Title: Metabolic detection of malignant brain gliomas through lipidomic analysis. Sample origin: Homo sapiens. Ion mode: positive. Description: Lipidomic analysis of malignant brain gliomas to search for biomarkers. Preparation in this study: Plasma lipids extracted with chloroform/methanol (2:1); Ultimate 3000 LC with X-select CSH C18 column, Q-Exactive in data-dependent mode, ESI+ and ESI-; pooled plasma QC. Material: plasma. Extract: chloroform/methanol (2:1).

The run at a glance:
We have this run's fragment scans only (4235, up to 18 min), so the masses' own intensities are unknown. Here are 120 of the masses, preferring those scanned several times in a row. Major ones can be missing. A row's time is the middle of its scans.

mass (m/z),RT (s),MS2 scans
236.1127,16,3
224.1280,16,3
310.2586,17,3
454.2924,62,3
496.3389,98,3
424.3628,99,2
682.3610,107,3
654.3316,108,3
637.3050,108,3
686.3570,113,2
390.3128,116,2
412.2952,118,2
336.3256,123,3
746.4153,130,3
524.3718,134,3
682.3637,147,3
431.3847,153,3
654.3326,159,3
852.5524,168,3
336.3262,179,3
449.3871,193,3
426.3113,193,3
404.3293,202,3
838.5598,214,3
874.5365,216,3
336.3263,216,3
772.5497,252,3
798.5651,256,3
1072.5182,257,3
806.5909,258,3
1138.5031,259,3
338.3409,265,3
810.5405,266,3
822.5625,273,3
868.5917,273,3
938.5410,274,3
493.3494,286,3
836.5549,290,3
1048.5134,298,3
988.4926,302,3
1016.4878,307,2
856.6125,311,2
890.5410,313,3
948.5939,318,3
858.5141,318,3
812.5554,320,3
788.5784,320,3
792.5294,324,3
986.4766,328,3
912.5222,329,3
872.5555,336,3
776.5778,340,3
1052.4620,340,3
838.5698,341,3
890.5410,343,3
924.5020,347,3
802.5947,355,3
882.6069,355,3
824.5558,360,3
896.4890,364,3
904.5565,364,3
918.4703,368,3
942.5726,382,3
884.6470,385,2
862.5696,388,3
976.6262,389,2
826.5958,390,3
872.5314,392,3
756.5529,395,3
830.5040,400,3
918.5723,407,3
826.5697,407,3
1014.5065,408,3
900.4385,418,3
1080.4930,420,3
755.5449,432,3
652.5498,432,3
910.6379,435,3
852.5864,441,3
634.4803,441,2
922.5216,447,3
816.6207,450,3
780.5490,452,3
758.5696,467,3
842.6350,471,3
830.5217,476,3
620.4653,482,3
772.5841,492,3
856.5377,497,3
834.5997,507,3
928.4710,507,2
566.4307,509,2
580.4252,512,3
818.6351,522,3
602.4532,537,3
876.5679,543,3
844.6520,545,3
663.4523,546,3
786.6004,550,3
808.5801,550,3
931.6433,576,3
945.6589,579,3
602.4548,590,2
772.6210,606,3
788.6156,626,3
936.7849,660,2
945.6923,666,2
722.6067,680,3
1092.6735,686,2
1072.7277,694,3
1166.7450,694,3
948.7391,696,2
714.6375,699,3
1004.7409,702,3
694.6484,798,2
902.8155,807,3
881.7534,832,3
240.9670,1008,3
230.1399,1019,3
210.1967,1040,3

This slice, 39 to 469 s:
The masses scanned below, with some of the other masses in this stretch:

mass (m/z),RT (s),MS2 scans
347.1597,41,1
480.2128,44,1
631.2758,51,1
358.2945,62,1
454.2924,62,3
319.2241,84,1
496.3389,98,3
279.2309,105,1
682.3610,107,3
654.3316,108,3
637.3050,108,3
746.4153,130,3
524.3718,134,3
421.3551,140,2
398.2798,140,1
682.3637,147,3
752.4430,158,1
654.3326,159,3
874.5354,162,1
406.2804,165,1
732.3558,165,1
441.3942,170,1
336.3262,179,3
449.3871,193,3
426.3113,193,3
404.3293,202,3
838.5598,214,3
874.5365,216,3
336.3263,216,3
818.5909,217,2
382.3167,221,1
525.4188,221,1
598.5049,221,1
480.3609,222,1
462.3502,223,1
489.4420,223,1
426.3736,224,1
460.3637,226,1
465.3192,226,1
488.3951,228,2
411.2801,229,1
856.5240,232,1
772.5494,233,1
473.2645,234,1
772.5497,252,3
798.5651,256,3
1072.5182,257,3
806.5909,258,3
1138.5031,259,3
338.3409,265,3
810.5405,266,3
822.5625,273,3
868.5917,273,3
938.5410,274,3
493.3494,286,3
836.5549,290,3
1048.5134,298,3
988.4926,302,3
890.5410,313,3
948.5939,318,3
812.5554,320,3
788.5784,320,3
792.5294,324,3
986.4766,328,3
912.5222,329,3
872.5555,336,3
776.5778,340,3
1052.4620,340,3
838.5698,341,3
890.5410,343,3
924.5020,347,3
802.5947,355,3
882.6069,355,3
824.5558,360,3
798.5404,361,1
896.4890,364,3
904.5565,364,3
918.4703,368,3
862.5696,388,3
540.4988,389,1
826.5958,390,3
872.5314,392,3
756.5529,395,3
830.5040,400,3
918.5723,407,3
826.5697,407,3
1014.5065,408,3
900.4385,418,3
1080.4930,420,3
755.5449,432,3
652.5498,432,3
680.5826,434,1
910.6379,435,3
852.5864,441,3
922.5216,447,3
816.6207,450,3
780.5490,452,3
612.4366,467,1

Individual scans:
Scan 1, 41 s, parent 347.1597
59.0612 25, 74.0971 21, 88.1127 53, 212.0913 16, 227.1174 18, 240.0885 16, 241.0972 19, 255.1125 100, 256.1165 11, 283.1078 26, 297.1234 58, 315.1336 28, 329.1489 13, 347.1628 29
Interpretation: Likely formula C18H22N2O5 ([M+H]+, ion C18H23N2O5+). This scan alone may not settle the call.
Annotated peaks: 347.1628 C18H23N2O5+ precursor | 329.1489 C18H21N2O4+ | 315.1336 C17H19N2O4+ | 297.1234 C17H17N2O3+ | 283.1078 C16H15N2O3+ | 255.1125 C15H15N2O2+ | 241.0972 C14H13N2O2+ | 240.0885 C11H14NO5+ | 227.1174 C14H15N2O+ | 212.0913 C10H14NO4+ | 88.1127 C5H14N+ | 74.0971 C4H12N+ | 59.0612 C2H7N2+

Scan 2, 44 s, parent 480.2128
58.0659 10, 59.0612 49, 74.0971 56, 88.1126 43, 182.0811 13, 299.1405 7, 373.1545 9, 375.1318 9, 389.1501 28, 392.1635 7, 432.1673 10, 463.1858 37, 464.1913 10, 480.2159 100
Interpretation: Losses from the precursor: C3H9NO2 to 389.1501. Tentative formulas, best first: C26H30N3O6+, score 0.79. Assuming C26H30N3O6+: assigned product ions: 463.1858 C26H27N2O6+, 392.1635 C22H22N3O4+, 389.1501 C23H21N2O4+, 373.1545 C23H21N2O3+, 299.1405 C17H19N2O3+, 182.0811 C9H12NO3+, 88.1126 C5H14N+, 74.0971 C4H12N+, 59.0612 C2H7N2+, 58.0659 C3H8N+.

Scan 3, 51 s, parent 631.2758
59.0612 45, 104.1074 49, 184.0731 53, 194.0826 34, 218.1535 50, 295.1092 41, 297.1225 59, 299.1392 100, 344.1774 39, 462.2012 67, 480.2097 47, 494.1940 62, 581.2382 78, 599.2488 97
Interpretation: Fragments with one fitting formula: 104.1074 C5H14NO+, 59.0612 C2H7N2+. Tentative formulas, best first: C34H39N4O8+, score 0.12.

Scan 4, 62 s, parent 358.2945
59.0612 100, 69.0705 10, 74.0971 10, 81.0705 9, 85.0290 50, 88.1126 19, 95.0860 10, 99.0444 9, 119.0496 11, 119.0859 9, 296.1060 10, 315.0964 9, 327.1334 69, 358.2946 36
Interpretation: Composition C20H40NO4+; not identified further. Some main peaks are unassigned, so the spectrum may be mixed.

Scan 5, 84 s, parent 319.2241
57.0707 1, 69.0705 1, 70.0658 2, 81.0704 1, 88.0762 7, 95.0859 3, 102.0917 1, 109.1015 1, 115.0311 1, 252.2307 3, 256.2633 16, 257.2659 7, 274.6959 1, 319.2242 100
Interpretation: Fragments with one fitting formula: 109.1015 C8H13+, 95.0859 C7H11+, 88.0762 C4H10NO+, 81.0704 C6H9+, 70.0658 C4H8N+, 69.0705 C5H9+, 57.0707 C4H9+.

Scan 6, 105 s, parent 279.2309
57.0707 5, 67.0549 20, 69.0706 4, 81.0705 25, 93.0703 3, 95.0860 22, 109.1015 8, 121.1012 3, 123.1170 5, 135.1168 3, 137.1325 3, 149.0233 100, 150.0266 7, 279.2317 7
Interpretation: Composition C18H31O2+; not identified further. Some main peaks are unassigned, so the spectrum may be mixed.

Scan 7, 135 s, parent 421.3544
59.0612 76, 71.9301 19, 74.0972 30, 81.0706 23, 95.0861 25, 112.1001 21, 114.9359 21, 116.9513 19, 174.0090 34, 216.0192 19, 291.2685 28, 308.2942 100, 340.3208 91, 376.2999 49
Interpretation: Losses from the precursor: C2H7N to 376.2999. Fragments with one fitting formula: 95.0861 C7H11+, 81.0706 C6H9+, 74.0972 C4H12N+, 59.0612 C2H7N2+.

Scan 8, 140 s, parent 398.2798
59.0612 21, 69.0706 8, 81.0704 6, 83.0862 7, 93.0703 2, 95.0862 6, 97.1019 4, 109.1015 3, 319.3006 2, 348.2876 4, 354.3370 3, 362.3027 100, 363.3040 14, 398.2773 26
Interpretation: Fragments with one fitting formula: 95.0862 C7H11+, 83.0862 C6H11+, 81.0704 C6H9+, 69.0706 C5H9+, 59.0612 C2H7N2+.

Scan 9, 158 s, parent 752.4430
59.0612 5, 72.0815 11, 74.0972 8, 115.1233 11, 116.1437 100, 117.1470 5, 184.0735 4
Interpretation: Fragments with one fitting formula: 116.1437 C7H18N+, 115.1233 C6H15N2+, 74.0972 C4H12N+, 72.0815 C4H10N+, 59.0612 C2H7N2+.

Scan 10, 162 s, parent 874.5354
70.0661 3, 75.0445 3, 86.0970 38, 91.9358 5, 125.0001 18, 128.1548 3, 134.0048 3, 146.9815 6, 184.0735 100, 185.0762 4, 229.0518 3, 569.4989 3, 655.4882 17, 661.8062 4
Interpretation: Best ion formula, uncertain: C43H82NNaO13P+. This ion alone may not settle the call.
Annotated peaks: 655.4882 C41H68O4P+ | 146.9815 C2H5NaO4P+ | 86.0970 C5H12N+

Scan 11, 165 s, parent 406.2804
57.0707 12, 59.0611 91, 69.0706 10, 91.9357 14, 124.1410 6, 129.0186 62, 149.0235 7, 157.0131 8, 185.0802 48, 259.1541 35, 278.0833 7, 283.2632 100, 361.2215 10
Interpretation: Best ion formula, uncertain: C20H40NO7+.
Structure candidates for C20H36O7 [M+NH4]+, most likely first: CCCCCCOC(=O)C(O)(CC(=O)OCCCC)CC(=O)OCCCC: 19% | CCCCCCOC(=O)CC(O)(CC(=O)OCCCC)C(=O)OCCCC (in silico): 9% | other: 72%
Annotated peaks: 361.2215 C18H33O7+ | 283.2632 C18H35O2+ | 259.1541 C13H23O5+ | 185.0802 C9H13O4+ | 157.0131 C6H5O5+ | 149.0235 C8H5O3+ | 129.0186 C5H5O4+ | 69.0706 C5H9+ | 57.0707 C4H9+

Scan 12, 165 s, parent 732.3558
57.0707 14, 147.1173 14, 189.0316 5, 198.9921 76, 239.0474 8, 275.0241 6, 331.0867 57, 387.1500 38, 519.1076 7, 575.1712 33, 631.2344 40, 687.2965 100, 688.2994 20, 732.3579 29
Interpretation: Fragments with one fitting formula: 147.1173 C11H15+, 57.0707 C4H9+.

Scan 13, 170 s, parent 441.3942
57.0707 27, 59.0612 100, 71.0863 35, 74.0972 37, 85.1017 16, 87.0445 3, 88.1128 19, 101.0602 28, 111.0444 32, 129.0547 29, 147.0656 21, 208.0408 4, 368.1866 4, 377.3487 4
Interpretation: Likely formula C27H52O4 ([M+H]+, ion C27H53O4+).
Structure candidates for C27H52O4 [M+H]+, most likely first: CCCCCCCCCCCCCOC(=O)CCCCC(=O)OCCCCCCCC (in silico): 14% | other: 86%
Annotated peaks: 147.0656 C6H11O4+ | 129.0547 C6H9O3+ | 111.0444 C6H7O2+ | 101.0602 C5H9O2+ | 85.1017 C6H13+ | 71.0863 C5H11+ | 57.0707 C4H9+

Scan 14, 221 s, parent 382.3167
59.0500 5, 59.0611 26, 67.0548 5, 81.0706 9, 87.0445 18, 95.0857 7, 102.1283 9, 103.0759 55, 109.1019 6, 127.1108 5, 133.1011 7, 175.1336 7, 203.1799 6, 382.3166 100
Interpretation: Fragments with one fitting formula: 133.1011 C10H13+, 109.1019 C8H13+, 102.1283 C6H16N+, 95.0857 C7H11+, 87.0445 C4H7O2+, 81.0706 C6H9+, 67.0548 C5H7+, 59.0611 C2H7N2+, 59.0500 C3H7O+. Tentative formulas, best first: C20H40N5O2+, score 0.15.

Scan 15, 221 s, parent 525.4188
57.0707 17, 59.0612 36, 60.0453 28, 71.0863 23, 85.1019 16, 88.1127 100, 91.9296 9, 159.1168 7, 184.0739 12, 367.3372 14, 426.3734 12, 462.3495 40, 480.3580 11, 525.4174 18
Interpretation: Fragments with one fitting formula: 159.1168 C12H15+, 88.1127 C5H14N+, 85.1019 C6H13+, 71.0863 C5H11+, 60.0453 C2H6NO+, 59.0612 C2H7N2+, 57.0707 C4H9+.

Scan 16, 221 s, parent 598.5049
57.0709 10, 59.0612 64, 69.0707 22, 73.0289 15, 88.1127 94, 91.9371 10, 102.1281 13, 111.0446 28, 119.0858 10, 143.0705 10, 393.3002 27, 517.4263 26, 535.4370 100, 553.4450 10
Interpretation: Best ion formula, uncertain: C35H68NO6+.
Annotated peaks: 553.4450 C33H61O6+ | 535.4370 C33H59O5+ | 517.4263 C33H57O4+ | 143.0705 C7H11O3+ | 119.0858 C9H11+ | 111.0446 C6H7O2+ | 73.0289 C3H5O2+ | 69.0707 C5H9+ | 57.0709 C4H9+

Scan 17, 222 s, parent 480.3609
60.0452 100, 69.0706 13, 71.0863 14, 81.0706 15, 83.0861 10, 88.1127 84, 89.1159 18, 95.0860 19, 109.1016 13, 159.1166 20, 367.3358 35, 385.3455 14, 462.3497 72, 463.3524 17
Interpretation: Tentative formulas, best first: C28H51NO3P+, score 0.86; C30H46N3O2+, score 0.10. Top candidate: [M+H]+ of C28H50NO3P. Assuming C28H51NO3P+: assigned ions: 367.3358 C27H43+, 159.1166 C12H15+, 109.1016 C8H13+, 95.0860 C7H11+, 88.1127 C5H14N+, 83.0861 C6H11+, 81.0706 C6H9+, 71.0863 C5H11+, 69.0706 C5H9+.

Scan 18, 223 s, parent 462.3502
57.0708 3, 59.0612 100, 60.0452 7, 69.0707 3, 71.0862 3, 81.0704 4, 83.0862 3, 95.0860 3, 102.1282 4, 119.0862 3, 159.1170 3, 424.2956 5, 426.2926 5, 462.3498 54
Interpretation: Fragments with one fitting formula: 60.0452 C2H6NO+, 59.0612 C2H7N2+. Tentative formulas, best first: C27H48N3OS+, score 0.10.

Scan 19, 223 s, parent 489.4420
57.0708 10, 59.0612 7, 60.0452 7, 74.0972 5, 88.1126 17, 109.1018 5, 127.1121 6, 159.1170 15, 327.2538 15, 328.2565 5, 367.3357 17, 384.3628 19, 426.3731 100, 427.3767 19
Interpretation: Fragments with one fitting formula: 159.1170 C12H15+, 109.1018 C8H13+, 88.1126 C5H14N+, 60.0452 C2H6NO+, 59.0612 C2H7N2+, 57.0708 C4H9+. Tentative formulas, best first: C31H57N2O2+, score 0.40.

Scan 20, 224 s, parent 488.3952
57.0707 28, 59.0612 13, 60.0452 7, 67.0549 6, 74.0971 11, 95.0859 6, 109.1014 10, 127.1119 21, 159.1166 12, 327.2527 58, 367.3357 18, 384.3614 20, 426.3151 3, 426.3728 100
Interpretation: Best ion formula, uncertain: C27H54NO6+.
Annotated peaks: 327.2527 C19H35O4+ | 159.1166 C12H15+ | 127.1119 C8H15O+ | 109.1014 C8H13+ | 95.0859 C7H11+ | 67.0549 C5H7+ | 57.0707 C4H9+

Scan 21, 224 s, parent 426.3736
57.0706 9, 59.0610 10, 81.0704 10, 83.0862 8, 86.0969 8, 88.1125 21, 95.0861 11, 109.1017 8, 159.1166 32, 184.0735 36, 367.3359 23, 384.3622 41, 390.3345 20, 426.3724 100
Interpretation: Fragments with one fitting formula: 109.1017 C8H13+, 95.0861 C7H11+, 88.1125 C5H14N+, 86.0969 C5H12N+, 83.0862 C6H11+, 81.0704 C6H9+, 59.0610 C2H7N2+, 57.0706 C4H9+.

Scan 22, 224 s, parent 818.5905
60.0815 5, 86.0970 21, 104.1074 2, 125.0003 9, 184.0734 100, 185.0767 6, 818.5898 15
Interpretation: A weak lead: PC 36:2;O2, C44H84NO10P, [M+H]+.
Annotated peaks: 818.5898 C44H85NO10P+ precursor | 184.0734 C5H15NO4P+ | 125.0003 C2H6O4P+ | 86.0970 C5H12N+ | 60.0815 C3H10N+

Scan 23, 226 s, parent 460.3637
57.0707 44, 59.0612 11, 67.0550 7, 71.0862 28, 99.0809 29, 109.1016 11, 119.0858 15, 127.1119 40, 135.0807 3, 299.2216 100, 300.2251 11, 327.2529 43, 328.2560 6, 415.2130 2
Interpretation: Best ion formula, uncertain: C25H50NO6+.
Annotated peaks: 327.2529 C19H35O4+ | 299.2216 C17H31O4+ | 127.1119 C8H15O+ | 119.0858 C9H11+ | 109.1016 C8H13+ | 99.0809 C6H11O+ | 71.0862 C5H11+ | 67.0550 C5H7+ | 57.0707 C4H9+

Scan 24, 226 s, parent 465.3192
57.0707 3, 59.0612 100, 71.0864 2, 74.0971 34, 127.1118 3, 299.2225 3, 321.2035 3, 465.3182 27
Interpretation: Best ion formula, uncertain: C25H46NaO6+. Some main peaks are unassigned, so the spectrum may be mixed.

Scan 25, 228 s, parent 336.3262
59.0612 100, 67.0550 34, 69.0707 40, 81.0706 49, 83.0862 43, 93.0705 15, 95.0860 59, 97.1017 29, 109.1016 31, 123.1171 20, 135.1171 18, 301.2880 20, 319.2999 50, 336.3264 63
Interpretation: Composition C22H42NO+; not identified further. This scan alone may not settle the call.
Annotated peaks: 336.3264 C22H42NO+ precursor | 319.2999 C22H39O+ | 301.2880 C22H37+ | 135.1171 C10H15+ | 123.1171 C9H15+ | 109.1016 C8H13+ | 97.1017 C7H13+ | 95.0860 C7H11+ | 93.0705 C7H9+ | 83.0862 C6H11+ | 81.0706 C6H9+ | 69.0707 C5H9+ | 67.0550 C5H7+

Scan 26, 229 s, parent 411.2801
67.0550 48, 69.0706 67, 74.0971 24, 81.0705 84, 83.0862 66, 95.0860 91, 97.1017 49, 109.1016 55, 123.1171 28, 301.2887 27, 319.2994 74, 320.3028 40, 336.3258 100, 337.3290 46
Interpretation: Fragments with one fitting formula: 123.1171 C9H15+, 109.1016 C8H13+, 97.1017 C7H13+, 95.0860 C7H11+, 83.0862 C6H11+, 81.0705 C6H9+, 74.0971 C4H12N+, 69.0706 C5H9+, 67.0550 C5H7+.

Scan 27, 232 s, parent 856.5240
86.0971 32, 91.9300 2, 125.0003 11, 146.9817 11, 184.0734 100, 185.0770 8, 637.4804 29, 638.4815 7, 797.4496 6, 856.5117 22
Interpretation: Best ion formula, uncertain: C43H80NNaO12P+. This ion alone may not settle the call.
Annotated peaks: 146.9817 C2H5NaO4P+ | 86.0971 C5H12N+

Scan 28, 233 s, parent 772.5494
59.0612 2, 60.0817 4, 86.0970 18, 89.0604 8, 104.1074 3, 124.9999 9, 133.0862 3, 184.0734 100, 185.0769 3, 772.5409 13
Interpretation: Likely the lipid PC 34:3;O (C42H78NO9P, [M+H]+).
Annotated peaks: 184.0734 C5H15NO4P+ | 124.9999 C2H6O4P+ | 86.0970 C5H12N+

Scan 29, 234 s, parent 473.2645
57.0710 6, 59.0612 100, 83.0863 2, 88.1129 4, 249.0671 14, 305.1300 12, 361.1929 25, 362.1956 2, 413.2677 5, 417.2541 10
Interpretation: Fragments with one fitting formula: 59.0612 C2H7N2+, 57.0710 C4H9+. Tentative formulas, best first: C26H37N2O6+, score 0.35.

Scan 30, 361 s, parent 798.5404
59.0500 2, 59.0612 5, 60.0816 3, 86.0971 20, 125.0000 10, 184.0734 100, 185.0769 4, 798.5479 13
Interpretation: Fragments with one fitting formula: 86.0971 C5H12N+, 59.0612 C2H7N2+.

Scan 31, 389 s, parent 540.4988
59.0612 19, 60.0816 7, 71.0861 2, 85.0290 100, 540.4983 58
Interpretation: Composition C33H66NO4+; not identified further. Likely class: Fatty Acyls. This scan alone may not settle the call.
Annotated peaks: 540.4983 C33H66NO4+ precursor | 85.0290 C4H5O2+ | 60.0816 C3H10N+

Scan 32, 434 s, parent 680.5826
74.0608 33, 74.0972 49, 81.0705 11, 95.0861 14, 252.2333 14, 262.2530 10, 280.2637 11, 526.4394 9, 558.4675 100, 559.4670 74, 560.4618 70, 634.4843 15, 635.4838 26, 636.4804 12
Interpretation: Fragments with one fitting formula: 95.0861 C7H11+, 81.0705 C6H9+, 74.0972 C4H12N+, 74.0608 C3H8NO+.

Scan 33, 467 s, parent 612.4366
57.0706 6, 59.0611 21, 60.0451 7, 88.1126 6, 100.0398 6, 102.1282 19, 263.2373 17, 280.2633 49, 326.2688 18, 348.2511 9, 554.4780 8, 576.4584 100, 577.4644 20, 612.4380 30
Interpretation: Fragments with one fitting formula: 102.1282 C6H16N+, 100.0398 C4H6NO2+, 88.1126 C5H14N+, 60.0451 C2H6NO+, 59.0611 C2H7N2+, 57.0706 C4H9+.

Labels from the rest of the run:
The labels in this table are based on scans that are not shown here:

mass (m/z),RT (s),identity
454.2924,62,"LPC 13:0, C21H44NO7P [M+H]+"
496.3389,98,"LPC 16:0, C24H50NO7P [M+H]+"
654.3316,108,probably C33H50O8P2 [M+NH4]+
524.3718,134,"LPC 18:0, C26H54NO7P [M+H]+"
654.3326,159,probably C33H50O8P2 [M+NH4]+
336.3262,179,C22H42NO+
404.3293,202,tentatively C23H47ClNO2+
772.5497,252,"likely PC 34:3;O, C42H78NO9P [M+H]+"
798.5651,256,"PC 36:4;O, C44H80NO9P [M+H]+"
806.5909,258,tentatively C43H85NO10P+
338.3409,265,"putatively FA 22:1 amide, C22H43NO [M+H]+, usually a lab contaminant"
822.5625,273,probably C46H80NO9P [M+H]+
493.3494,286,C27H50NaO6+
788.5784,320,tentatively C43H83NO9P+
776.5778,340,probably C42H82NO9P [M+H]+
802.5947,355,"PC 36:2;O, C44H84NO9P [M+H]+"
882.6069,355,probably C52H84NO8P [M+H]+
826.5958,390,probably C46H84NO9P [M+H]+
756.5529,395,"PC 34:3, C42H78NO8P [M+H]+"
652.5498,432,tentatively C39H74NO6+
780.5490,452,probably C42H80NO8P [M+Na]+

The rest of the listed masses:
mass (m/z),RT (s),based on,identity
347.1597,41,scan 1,probably C18H22N2O5 [M+H]+
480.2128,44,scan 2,unassigned
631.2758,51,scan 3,unassigned
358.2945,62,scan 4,probably C20H40NO4+ (the spectrum may be mixed)
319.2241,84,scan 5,unassigned
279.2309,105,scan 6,probably C18H31O2+ (the spectrum may be mixed)
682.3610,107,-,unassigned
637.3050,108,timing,probably [M+H]+ of the molecule that gives 654.3316 (C33H50O8P2)
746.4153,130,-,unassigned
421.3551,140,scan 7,unassigned
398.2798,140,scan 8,unassigned
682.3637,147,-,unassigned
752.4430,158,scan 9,unassigned
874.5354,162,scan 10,tentatively C43H82NNaO13P+
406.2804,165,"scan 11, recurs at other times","tentatively C20H40NO7+ (perhaps background, or a peak's tail)"
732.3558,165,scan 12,unassigned
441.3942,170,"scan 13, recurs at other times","probably C27H52O4 [M+H]+ (perhaps background, or a peak's tail)"
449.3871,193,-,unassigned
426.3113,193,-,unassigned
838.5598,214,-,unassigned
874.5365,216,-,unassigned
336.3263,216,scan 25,probably C22H42NO+
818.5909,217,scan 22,"tentatively PC 36:2;O2, C44H84NO10P [M+H]+"
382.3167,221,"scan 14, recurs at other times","unassigned (perhaps background, or a peak's tail)"
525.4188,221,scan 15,unassigned
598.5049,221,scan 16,tentatively C35H68NO6+
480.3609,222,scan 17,unassigned
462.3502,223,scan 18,unassigned
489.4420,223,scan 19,unassigned
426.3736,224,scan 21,unassigned
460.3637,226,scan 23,tentatively C25H50NO6+
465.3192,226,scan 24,tentatively C25H46NaO6+ (the spectrum may be mixed)
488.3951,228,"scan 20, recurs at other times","tentatively C27H54NO6+ (perhaps background, or a peak's tail)"
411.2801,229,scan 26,unassigned
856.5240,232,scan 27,tentatively C43H80NNaO12P+
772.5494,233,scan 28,"likely PC 34:3;O, C42H78NO9P [M+H]+"
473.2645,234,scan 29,unassigned
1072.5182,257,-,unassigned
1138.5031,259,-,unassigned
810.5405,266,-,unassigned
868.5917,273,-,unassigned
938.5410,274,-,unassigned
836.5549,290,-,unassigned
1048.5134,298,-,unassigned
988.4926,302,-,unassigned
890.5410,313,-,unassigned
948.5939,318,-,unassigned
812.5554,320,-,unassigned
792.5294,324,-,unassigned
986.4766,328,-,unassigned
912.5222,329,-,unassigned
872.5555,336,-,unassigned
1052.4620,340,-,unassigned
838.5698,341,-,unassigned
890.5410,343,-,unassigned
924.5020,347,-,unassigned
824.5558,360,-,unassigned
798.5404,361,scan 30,unassigned
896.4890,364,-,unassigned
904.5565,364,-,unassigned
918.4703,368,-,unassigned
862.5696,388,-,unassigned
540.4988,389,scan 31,probably C33H66NO4+
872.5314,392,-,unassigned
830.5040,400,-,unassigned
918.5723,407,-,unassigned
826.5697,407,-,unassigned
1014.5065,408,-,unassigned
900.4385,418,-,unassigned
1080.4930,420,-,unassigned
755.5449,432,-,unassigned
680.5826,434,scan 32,unassigned
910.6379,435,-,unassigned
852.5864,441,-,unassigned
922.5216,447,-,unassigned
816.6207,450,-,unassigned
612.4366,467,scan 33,unassigned

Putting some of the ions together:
- At 108 s, 2 masses probably come from one molecule, C33H50O8P2: 654.3316 [M+NH4]+ and 637.3050 [M+H]+.